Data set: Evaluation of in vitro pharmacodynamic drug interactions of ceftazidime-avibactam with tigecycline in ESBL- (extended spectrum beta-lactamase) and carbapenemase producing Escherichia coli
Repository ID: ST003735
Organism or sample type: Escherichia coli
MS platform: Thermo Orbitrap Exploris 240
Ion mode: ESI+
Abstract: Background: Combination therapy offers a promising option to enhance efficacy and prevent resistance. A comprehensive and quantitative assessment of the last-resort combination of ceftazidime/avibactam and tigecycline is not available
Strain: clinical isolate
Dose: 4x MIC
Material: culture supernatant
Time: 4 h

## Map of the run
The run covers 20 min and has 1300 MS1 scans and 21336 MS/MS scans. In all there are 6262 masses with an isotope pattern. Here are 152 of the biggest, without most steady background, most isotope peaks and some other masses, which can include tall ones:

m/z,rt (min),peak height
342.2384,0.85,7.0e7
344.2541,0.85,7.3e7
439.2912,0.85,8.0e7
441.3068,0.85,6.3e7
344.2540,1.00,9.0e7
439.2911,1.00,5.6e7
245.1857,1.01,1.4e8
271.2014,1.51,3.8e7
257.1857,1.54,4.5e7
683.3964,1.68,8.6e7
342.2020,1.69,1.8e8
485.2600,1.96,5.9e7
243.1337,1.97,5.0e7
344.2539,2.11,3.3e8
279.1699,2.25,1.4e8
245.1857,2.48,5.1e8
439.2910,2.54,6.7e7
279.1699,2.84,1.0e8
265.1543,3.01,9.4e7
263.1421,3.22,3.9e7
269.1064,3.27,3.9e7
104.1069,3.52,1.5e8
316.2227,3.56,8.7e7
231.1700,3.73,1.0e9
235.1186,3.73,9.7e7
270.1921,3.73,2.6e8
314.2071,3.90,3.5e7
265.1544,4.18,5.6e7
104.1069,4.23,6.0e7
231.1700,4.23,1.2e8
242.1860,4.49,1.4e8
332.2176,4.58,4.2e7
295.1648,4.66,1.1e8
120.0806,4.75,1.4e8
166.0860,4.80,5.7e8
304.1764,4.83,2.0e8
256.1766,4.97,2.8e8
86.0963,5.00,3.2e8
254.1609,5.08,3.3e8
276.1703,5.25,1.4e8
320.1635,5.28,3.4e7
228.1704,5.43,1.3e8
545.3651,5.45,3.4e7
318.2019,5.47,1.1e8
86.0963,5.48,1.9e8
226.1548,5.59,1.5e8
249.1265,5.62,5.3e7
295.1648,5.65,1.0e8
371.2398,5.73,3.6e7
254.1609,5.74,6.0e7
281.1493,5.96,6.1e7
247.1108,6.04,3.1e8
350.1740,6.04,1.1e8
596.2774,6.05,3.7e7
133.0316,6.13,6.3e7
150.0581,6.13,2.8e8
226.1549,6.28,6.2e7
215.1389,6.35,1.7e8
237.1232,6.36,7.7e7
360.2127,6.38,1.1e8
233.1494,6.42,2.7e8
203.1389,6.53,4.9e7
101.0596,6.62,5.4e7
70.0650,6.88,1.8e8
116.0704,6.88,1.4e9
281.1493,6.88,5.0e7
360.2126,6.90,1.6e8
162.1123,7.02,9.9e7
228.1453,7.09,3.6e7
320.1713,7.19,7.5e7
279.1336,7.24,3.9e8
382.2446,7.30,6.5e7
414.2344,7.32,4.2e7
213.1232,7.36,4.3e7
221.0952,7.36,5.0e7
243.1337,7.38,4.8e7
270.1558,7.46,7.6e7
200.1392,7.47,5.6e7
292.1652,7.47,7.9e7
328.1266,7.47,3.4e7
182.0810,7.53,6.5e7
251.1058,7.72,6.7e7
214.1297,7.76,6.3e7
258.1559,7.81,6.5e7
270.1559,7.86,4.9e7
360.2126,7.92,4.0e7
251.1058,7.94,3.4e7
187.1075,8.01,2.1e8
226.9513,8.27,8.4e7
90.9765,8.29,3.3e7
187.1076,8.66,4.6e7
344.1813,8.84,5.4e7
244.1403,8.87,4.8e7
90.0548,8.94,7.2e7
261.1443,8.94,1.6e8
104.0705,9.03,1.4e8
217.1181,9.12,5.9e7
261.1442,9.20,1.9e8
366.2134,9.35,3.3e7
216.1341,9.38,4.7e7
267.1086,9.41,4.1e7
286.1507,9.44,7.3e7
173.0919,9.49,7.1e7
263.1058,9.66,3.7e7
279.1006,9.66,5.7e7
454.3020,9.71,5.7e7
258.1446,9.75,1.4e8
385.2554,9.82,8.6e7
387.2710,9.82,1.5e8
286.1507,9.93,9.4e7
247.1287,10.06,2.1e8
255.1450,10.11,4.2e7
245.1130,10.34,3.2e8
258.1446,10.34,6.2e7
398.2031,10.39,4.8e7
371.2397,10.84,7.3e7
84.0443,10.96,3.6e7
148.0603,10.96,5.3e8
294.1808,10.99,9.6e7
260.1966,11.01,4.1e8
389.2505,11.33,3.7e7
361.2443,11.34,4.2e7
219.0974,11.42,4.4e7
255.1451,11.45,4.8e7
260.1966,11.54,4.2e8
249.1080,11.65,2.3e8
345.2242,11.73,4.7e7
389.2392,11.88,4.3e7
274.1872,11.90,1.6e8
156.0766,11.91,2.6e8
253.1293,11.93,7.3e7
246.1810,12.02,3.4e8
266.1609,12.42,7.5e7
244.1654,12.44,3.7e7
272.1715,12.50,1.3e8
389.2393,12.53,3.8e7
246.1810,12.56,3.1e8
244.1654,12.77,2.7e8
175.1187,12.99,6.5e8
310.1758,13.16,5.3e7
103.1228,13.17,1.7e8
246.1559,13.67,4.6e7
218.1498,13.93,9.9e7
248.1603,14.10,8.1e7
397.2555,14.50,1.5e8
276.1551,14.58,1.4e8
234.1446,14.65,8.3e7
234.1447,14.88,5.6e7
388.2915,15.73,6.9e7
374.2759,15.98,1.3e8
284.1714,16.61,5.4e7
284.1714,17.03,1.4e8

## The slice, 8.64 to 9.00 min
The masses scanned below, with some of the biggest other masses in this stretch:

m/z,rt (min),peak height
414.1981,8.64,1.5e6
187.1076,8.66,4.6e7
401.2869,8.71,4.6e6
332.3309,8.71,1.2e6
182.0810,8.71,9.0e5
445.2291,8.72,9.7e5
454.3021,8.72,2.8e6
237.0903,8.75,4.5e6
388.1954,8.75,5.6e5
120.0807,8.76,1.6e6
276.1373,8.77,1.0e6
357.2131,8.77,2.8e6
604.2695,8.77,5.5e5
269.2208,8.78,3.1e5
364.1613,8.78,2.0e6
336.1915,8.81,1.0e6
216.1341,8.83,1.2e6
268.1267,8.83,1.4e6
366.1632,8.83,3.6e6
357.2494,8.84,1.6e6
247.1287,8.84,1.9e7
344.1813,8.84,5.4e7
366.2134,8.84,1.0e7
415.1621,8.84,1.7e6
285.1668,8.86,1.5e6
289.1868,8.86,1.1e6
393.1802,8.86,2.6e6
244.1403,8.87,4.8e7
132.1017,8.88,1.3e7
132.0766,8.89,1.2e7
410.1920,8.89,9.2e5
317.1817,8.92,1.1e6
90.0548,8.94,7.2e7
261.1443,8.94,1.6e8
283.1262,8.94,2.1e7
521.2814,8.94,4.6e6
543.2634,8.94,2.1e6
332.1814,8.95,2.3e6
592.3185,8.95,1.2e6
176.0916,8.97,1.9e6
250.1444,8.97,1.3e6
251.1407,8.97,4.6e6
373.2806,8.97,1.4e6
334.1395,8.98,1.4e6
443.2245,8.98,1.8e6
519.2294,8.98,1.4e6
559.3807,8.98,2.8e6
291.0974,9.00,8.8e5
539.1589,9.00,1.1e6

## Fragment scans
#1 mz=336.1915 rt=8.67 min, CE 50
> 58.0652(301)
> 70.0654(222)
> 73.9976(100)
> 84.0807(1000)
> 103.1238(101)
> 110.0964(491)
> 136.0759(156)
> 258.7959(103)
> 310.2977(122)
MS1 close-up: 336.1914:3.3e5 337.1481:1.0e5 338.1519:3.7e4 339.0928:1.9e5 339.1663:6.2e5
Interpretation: C17H26N3O4+; most likely C17H25N3O4 as [M+H]+. No structure assigned. Estimated probability 0.95. Class: Carboxylic acids and derivatives.
Assigned peaks: 58.0652 C3H8N+; 70.0654 C4H8N+; 84.0807 C5H10N+; 103.1238 C5H15N2+; 110.0964 C7H12N+; 136.0759 C8H10NO+
Possible structures for C17H25N3O4 [M+H]+ (probability): NCCCN1CCCC1C(=O)NC(Cc1ccc(O)cc1)C(=O)O (in silico) (0.12); not listed (0.88)

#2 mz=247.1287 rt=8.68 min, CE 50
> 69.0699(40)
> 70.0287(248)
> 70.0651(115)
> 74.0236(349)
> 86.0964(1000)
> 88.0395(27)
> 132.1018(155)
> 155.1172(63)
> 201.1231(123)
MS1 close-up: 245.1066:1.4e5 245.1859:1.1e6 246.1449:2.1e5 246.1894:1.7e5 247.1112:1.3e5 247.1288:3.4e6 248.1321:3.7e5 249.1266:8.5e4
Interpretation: C10H19N2O5+; most likely C10H18N2O5 as [M+H]+. No structure assigned. Estimated probability 0.97.
Assigned peaks: 69.0699 C5H9+; 70.0287 C3H4NO+; 70.0651 C4H8N+; 74.0236 C2H4NO2+; 86.0964 C5H12N+; 132.1018 C6H14NO2+; 155.1172 C8H15N2O+ (loss of C2H4O4); 201.1231 C9H17N2O3+ (loss of CH2O2)
Possible structures for C10H18N2O5 [M+H]+ (probability): beta-Aspartylleucine, CC(C)CC(NC(=O)CC(N)C(=O)O)C(=O)O (0.43); Asp-Ile, CCC(C)C(NC(=O)C(N)CC(=O)O)C(=O)O (0.03); not listed (0.54)

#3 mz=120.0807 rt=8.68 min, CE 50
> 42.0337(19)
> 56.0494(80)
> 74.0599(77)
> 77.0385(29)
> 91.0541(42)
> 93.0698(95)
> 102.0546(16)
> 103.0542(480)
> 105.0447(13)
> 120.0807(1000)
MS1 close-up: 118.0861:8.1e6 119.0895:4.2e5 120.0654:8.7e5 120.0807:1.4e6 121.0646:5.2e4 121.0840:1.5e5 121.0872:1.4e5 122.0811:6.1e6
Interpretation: Composition C8H10N+; not identified further. Possibly formed in the source. Estimated probability 1.00.
Assigned peaks: 56.0494 C3H6N+ (loss of C5H4); 77.0385 C6H5+ (loss of C2H5N); 91.0541 C7H7+ (loss of CH3N); 93.0698 C7H9+ (loss of HCN); 103.0542 C8H7+ (loss of NH3); 120.0807 C8H10N+ precursor

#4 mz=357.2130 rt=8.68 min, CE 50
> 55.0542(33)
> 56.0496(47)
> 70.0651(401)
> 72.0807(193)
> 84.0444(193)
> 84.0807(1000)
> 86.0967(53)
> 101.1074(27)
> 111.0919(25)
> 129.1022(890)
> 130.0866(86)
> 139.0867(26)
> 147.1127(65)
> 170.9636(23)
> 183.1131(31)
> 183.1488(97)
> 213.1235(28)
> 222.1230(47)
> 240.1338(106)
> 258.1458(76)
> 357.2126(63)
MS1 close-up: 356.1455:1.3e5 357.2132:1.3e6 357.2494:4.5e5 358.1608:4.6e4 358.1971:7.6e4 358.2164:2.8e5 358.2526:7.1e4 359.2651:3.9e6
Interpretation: Composition C16H29N4O5+; not identified further. Estimated probability 0.99.
Assigned peaks: 56.0496 C3H6N+; 70.0651 C4H8N+; 72.0807 C4H10N+; 84.0444 C4H6NO+; 84.0807 C5H10N+; 86.0967 C5H12N+; 129.1022 C6H13N2O+; 130.0866 C6H12NO2+; 147.1127 C6H15N2O2+; 183.1488 C10H19N2O+; 222.1230 C11H16N3O2+; 240.1338 C11H18N3O3+; 357.2126 C16H29N4O5+ precursor

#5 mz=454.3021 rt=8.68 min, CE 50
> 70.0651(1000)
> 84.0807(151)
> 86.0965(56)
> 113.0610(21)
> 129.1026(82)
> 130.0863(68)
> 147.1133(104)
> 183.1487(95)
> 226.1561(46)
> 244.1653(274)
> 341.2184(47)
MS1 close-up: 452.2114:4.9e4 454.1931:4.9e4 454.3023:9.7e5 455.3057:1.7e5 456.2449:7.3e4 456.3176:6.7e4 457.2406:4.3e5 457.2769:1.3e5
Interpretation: C22H40N5O5+; most likely C22H39N5O5 as [M+H]+. No structure assigned. Estimated probability 0.99. Class: Polypeptides.
Assigned peaks: 70.0651 C4H8N+; 84.0807 C5H10N+; 86.0965 C5H12N+; 129.1026 C6H13N2O+; 130.0863 C6H12NO2+; 147.1133 C6H15N2O2+; 183.1487 C10H19N2O+; 244.1653 C11H22N3O3+; 341.2184 C16H29N4O4+
Possible structures for C22H39N5O5 [M+H]+ (probability): CCC(C)C(N)C(=O)N1CCCC1C(=O)N1CCCC1C(=O)NC(CCCCN)C(=O)O (in silico) (0.20); not listed (0.80)

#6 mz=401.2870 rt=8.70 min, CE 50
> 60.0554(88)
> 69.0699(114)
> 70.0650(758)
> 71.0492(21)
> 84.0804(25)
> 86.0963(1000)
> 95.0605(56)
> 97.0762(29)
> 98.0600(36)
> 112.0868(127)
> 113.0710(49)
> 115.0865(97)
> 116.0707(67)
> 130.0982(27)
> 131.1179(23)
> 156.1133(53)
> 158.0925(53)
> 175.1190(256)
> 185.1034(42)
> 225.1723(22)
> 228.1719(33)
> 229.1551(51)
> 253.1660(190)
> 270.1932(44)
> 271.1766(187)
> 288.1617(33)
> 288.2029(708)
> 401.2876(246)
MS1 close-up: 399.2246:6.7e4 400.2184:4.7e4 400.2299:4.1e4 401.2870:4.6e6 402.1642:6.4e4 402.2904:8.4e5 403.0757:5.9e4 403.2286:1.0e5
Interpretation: isoleucylleucylarginine, CCC(C)C(N)C(=O)NC(CC(C)C)C(=O)NC(CCCN=C(N)N)C(=O)O or a close isomer (C18H36N6O4, [M+H]+). Estimated probability 0.94.
Assigned peaks: 69.0699 C5H9+; 70.0650 C4H8N+; 86.0963 C5H12N+; 95.0605 C5H7N2+; 112.0868 C5H10N3+; 113.0710 C5H9N2O+; 115.0865 C5H11N2O+; 116.0707 C5H10NO2+; 156.1133 C7H14N3O+; 158.0925 C6H12N3O2+; 175.1190 C6H15N4O2+; 185.1034 C7H13N4O2+; 229.1551 C11H21N2O3+; 253.1660 C12H21N4O2+; 270.1932 C12H24N5O2+; 271.1766 C12H23N4O3+; 288.2029 C12H26N5O3+; 401.2876 C18H37N6O4+ precursor

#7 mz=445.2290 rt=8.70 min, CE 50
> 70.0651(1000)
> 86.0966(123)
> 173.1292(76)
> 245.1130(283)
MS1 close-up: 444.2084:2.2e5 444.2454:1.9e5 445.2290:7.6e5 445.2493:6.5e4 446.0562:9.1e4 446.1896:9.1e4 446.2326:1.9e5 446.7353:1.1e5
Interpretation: C19H33N4O8+; most likely C19H32N4O8 as [M+H]+. No structure assigned. Estimated probability 0.99.
Assigned peaks: 70.0651 C4H8N+; 86.0966 C5H12N+; 173.1292 C8H17N2O2+; 245.1130 C10H17N2O5+

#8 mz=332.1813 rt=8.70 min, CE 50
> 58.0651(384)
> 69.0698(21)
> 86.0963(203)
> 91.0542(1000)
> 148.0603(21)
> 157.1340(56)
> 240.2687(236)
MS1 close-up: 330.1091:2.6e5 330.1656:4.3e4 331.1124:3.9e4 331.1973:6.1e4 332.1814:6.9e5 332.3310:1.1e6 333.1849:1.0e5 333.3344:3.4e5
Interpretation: C14H26N3O6+; most likely C14H25N3O6 as [M+H]+. No structure assigned. Estimated probability 0.99.
Assigned peaks: 58.0651 C3H8N+; 86.0963 C5H12N+; 91.0542 C7H7+; 157.1340 C8H17N2O+
Possible structures for C14H25N3O6 [M+H]+ (probability): Ile-Ala-Glu, CCC(C)C(N)C(=O)NC(C)C(=O)NC(CCC(=O)O)C(=O)O (0.27); Ala-Ile-Glu, CCC(C)C(NC(=O)C(C)N)C(=O)NC(CCC(=O)O)C(=O)O (0.13); not listed (0.60)

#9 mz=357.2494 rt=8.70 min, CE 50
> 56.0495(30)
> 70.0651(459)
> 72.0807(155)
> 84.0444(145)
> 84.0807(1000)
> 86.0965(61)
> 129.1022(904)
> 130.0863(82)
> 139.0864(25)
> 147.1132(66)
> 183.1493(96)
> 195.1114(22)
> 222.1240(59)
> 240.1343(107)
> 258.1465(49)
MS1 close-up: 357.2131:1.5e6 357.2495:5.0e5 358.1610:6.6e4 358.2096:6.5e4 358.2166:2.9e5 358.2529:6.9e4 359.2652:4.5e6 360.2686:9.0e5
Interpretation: C17H33N4O4+; most likely C17H32N4O4 as [M+H]+. No structure assigned. Estimated probability 0.99.
Assigned peaks: 70.0651 C4H8N+; 72.0807 C4H10N+; 84.0444 C4H6NO+; 84.0807 C5H10N+; 86.0965 C5H12N+; 129.1022 C6H13N2O+; 130.0863 C6H12NO2+; 147.1132 C6H15N2O2+; 183.1493 C10H19N2O+; 240.1343 C11H18N3O3+

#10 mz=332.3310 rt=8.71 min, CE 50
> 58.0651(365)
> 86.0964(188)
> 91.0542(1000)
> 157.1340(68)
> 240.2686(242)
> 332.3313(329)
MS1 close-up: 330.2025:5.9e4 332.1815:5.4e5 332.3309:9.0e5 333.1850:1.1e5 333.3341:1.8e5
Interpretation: Composition C23H42N+; not identified further. Estimated probability 1.00. Class: Benzene and substituted derivatives.
Assigned peaks: 58.0651 C3H8N+; 86.0964 C5H12N+; 91.0542 C7H7+; 240.2686 C16H34N+ (loss of C7H8); 332.3313 C23H42N+ precursor

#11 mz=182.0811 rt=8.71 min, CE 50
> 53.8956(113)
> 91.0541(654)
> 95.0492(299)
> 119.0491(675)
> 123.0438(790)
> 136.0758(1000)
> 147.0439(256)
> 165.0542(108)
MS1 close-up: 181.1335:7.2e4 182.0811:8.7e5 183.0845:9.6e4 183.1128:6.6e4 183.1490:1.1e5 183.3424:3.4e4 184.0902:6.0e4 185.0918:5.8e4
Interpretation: [M+H]+, C9H11NO3, NC(Cc1ccc(O)cc1)C(=O)O, Tyrosine [level 2].
Assigned peaks: 91.0541 C7H7+ (loss of C2H5NO3); 95.0492 C6H7O+ (loss of C3H5NO2); 119.0491 C8H7O+ (loss of CH5NO2); 123.0438 C7H7O2+ (loss of C2H5NO); 136.0758 C8H10NO+ (loss of CH2O2); 147.0439 C9H7O2+ (loss of H2O + NH3)

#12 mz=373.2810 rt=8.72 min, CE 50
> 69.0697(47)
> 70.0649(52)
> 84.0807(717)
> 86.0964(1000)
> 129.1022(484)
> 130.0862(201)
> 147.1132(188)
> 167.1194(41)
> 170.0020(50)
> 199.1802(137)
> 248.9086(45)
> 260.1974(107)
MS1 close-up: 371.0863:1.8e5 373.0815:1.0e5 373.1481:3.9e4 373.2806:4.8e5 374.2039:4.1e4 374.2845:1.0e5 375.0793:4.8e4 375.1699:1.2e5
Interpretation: [M+H]+, C18H36N4O4, CCC(C)C(N)C(=O)NC(C(=O)NC(CCCCN)C(=O)O)C(C)CC, isoleucylisoleucyllysine [level 2] A positional isomer or stereoisomer could give the same spectrum.
Assigned peaks: 70.0649 C4H8N+; 84.0807 C5H10N+; 86.0964 C5H12N+; 129.1022 C6H13N2O+; 130.0862 C6H12NO2+; 147.1132 C6H15N2O2+; 199.1802 C11H23N2O+; 260.1974 C12H26N3O3+

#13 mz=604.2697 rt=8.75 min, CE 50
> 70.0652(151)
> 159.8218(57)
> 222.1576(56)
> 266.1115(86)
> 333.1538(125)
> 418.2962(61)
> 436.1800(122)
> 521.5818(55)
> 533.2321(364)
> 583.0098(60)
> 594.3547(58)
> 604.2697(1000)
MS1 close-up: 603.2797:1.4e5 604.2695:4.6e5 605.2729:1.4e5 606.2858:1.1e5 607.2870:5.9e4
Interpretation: C25H39N7NaO9+; most likely C25H39N7O9 as [M+Na]+. No structure assigned. Estimated probability 0.92. Class: Polypeptides.
Assigned peaks: 70.0652 C4H8N+; 222.1576 C10H21N3NaO+; 436.1800 C17H27N5NaO7+; 533.2321 C22H34N6NaO8+ (loss of C3H5NO); 604.2697 C25H39N7NaO9+ precursor

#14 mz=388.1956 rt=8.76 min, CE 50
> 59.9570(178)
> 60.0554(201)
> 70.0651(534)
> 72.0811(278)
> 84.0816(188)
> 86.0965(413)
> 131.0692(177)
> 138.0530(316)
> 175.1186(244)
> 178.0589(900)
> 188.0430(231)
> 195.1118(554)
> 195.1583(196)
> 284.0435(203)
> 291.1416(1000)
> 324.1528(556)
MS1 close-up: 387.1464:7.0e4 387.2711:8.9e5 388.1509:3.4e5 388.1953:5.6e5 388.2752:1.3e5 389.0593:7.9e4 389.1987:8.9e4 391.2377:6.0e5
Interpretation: C17H27N5NaO4+; most likely C17H27N5O4 as [M+Na]+. No structure assigned. Estimated probability 0.93.
Assigned peaks: 70.0651 C4H8N+; 72.0811 C4H10N+; 84.0816 C5H10N+; 86.0965 C5H12N+; 138.0530 C5H9NNaO2+; 175.1186 C6H15N4O2+; 178.0589 C6H9N3NaO2+; 188.0430 C7H7N3NaO2+; 195.1118 C10H15N2O2+; 195.1583 C8H20N4Na+; 291.1416 C12H20N4NaO3+ (loss of C5H7NO)
Possible structures for C17H27N5O4 [M+Na]+ (probability): CCC(C)C(N)C(=O)NC(Cc1cnc[nH]1)C(=O)N1CCCC1C(=O)O (0.16); CC(C)CC(N)C(=O)NC(Cc1cnc[nH]1)C(=O)N1CCCC1C(=O)O (0.06); not listed (0.78)

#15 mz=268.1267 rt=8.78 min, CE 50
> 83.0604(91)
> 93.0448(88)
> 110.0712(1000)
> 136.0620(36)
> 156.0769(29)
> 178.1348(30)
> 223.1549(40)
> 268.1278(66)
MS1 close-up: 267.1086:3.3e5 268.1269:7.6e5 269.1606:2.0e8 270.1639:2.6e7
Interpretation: C10H19N3NaO4+; most likely C10H19N3O4 as [M+Na]+. No structure assigned. This ion alone may not settle the call. Estimated probability 0.92.
Assigned peaks: 83.0604 C4H7N2+; 93.0448 C5H5N2+; 110.0712 C5H8N3+; 268.1278 C10H19N3NaO4+ precursor

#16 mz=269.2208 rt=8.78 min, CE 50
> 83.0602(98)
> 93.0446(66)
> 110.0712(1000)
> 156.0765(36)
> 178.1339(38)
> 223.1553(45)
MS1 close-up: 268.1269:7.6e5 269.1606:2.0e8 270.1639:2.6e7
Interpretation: Low-mass fragments fit 83.0602 C4H7N2+. The spectrum may be mixed.

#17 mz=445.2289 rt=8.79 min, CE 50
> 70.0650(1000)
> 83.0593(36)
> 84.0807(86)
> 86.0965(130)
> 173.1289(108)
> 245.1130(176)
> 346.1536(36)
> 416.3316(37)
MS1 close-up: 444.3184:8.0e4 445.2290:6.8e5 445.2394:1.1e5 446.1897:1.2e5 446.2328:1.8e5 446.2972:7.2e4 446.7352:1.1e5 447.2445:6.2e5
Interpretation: C19H33N4O8+; most likely C19H32N4O8 as [M+H]+. No structure assigned. Estimated probability 0.99.
Assigned peaks: 70.0650 C4H8N+; 84.0807 C5H10N+; 86.0965 C5H12N+; 173.1289 C8H17N2O2+; 245.1130 C10H17N2O5+

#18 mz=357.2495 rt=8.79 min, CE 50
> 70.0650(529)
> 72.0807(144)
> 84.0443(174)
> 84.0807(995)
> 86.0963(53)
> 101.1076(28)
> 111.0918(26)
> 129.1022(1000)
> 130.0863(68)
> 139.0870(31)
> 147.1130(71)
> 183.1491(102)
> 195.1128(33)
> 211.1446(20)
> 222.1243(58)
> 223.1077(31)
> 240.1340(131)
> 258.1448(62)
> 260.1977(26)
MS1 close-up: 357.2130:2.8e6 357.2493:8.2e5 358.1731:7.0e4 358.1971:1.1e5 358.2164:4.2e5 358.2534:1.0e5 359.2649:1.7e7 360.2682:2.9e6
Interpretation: C17H33N4O4+; most likely C17H32N4O4 as [M+H]+. No structure assigned. Estimated probability 0.99.
Assigned peaks: 70.0650 C4H8N+; 72.0807 C4H10N+; 84.0443 C4H6NO+; 84.0807 C5H10N+; 86.0963 C5H12N+; 129.1022 C6H13N2O+; 130.0863 C6H12NO2+; 147.1130 C6H15N2O2+; 183.1491 C10H19N2O+; 240.1340 C11H18N3O3+; 258.1448 C11H20N3O4+ (loss of C6H13N)

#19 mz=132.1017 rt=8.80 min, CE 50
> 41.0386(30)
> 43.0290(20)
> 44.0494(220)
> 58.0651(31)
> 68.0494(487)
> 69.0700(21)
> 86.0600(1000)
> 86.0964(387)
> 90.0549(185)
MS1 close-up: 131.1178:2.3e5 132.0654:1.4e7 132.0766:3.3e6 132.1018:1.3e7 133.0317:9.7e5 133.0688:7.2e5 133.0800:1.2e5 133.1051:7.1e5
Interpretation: Composition C6H14NO2+; not identified further. Possibly formed in the source. Estimated probability 1.00.
Assigned peaks: 44.0494 C2H6N+ (loss of C4H8O2); 68.0494 C4H6N+; 86.0600 C4H8NO+ (loss of C2H6O); 86.0964 C5H12N+ (loss of CH2O2); 90.0549 C3H8NO2+ (loss of C3H6)

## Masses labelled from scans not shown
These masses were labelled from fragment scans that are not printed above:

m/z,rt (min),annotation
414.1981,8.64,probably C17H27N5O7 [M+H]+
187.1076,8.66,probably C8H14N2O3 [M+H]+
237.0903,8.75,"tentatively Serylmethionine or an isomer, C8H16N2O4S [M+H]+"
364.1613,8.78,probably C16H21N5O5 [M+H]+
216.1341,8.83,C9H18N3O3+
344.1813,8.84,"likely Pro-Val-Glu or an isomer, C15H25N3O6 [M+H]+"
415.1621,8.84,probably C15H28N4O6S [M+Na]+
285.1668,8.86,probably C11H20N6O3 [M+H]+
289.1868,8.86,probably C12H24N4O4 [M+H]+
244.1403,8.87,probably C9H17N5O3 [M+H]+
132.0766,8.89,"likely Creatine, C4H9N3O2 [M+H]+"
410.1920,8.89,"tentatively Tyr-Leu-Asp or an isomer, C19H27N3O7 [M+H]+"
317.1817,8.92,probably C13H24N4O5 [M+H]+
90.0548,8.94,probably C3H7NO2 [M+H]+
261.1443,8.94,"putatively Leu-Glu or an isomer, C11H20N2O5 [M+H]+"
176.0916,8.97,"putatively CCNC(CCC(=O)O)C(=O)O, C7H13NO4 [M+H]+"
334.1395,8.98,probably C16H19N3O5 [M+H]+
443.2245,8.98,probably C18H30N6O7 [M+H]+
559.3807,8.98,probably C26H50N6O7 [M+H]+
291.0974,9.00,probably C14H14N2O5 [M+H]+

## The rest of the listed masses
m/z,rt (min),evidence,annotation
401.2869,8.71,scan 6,"isoleucylleucylarginine or an isomer, C18H36N6O4 [M+H]+"
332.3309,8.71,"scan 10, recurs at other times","C23H42N+ (perhaps background, or a peak's tail)"
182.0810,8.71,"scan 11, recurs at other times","putatively Tyrosine, C9H11NO3 [M+H]+ (perhaps background, or a peak's tail)"
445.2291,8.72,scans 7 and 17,probably C19H32N4O8 [M+H]+
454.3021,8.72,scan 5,probably C22H39N5O5 [M+H]+
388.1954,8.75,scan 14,probably C17H27N5O4 [M+Na]+
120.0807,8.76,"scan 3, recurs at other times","C8H10N+ (perhaps background, or a peak's tail)"
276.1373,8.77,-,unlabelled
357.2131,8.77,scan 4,C16H29N4O5+
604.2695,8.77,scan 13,probably C25H39N7O9 [M+Na]+
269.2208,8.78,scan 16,unlabelled
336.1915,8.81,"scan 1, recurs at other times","probably C17H25N3O4 [M+H]+ (perhaps background, or a peak's tail)"
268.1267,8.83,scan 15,probably C10H19N3O4 [M+Na]+
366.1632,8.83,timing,probably [M+Na]+ of the molecule that gives 344.1813 (likely Pro-Val-Glu or an isomer)
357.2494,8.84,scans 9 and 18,probably C17H32N4O4 [M+H]+
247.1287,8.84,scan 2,probably C10H18N2O5 [M+H]+
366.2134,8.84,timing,probably [M+H]+ of the molecule that gives 388.1954 (C17H27N5O4)
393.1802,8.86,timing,probably [M+H]+ of the molecule that gives 415.1621 (C15H28N4O6S)
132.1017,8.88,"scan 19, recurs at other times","C6H14NO2+ (perhaps background, or a peak's tail)"
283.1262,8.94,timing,probably [M+Na]+ of the molecule that gives 261.1443 (putatively Leu-Glu or an isomer)
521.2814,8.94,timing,probably [2M+H]+ of the molecule that gives 261.1443 (putatively Leu-Glu or an isomer)
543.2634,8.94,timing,probably [2M+Na]+ of the molecule that gives 261.1443 (putatively Leu-Glu or an isomer)
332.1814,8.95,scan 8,probably C14H25N3O6 [M+H]+
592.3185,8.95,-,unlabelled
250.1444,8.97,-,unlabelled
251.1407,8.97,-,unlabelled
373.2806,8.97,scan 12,"putatively isoleucylisoleucyllysine or an isomer, C18H36N4O4 [M+H]+"
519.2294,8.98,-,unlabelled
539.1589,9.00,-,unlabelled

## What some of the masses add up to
- At 8.75 min, 2 masses probably come from one molecule, C17H27N5O4: 388.1954 [M+Na]+ and 366.2134 [M+H]+.
- At 8.84 min, 2 masses probably come from one molecule, likely Pro-Val-Glu or an isomer (C15H25N3O6): 344.1813 [M+H]+ and 366.1632 [M+Na]+.
- At 8.84 min, 2 masses probably come from one molecule, C15H28N4O6S: 415.1621 [M+Na]+ and 393.1802 [M+H]+.
- At 8.94 min, 4 masses probably come from one molecule, putatively Leu-Glu or an isomer (C11H20N2O5): 261.1443 [M+H]+, 283.1262 [M+Na]+, 521.2814 [2M+H]+ and 543.2634 [2M+Na]+.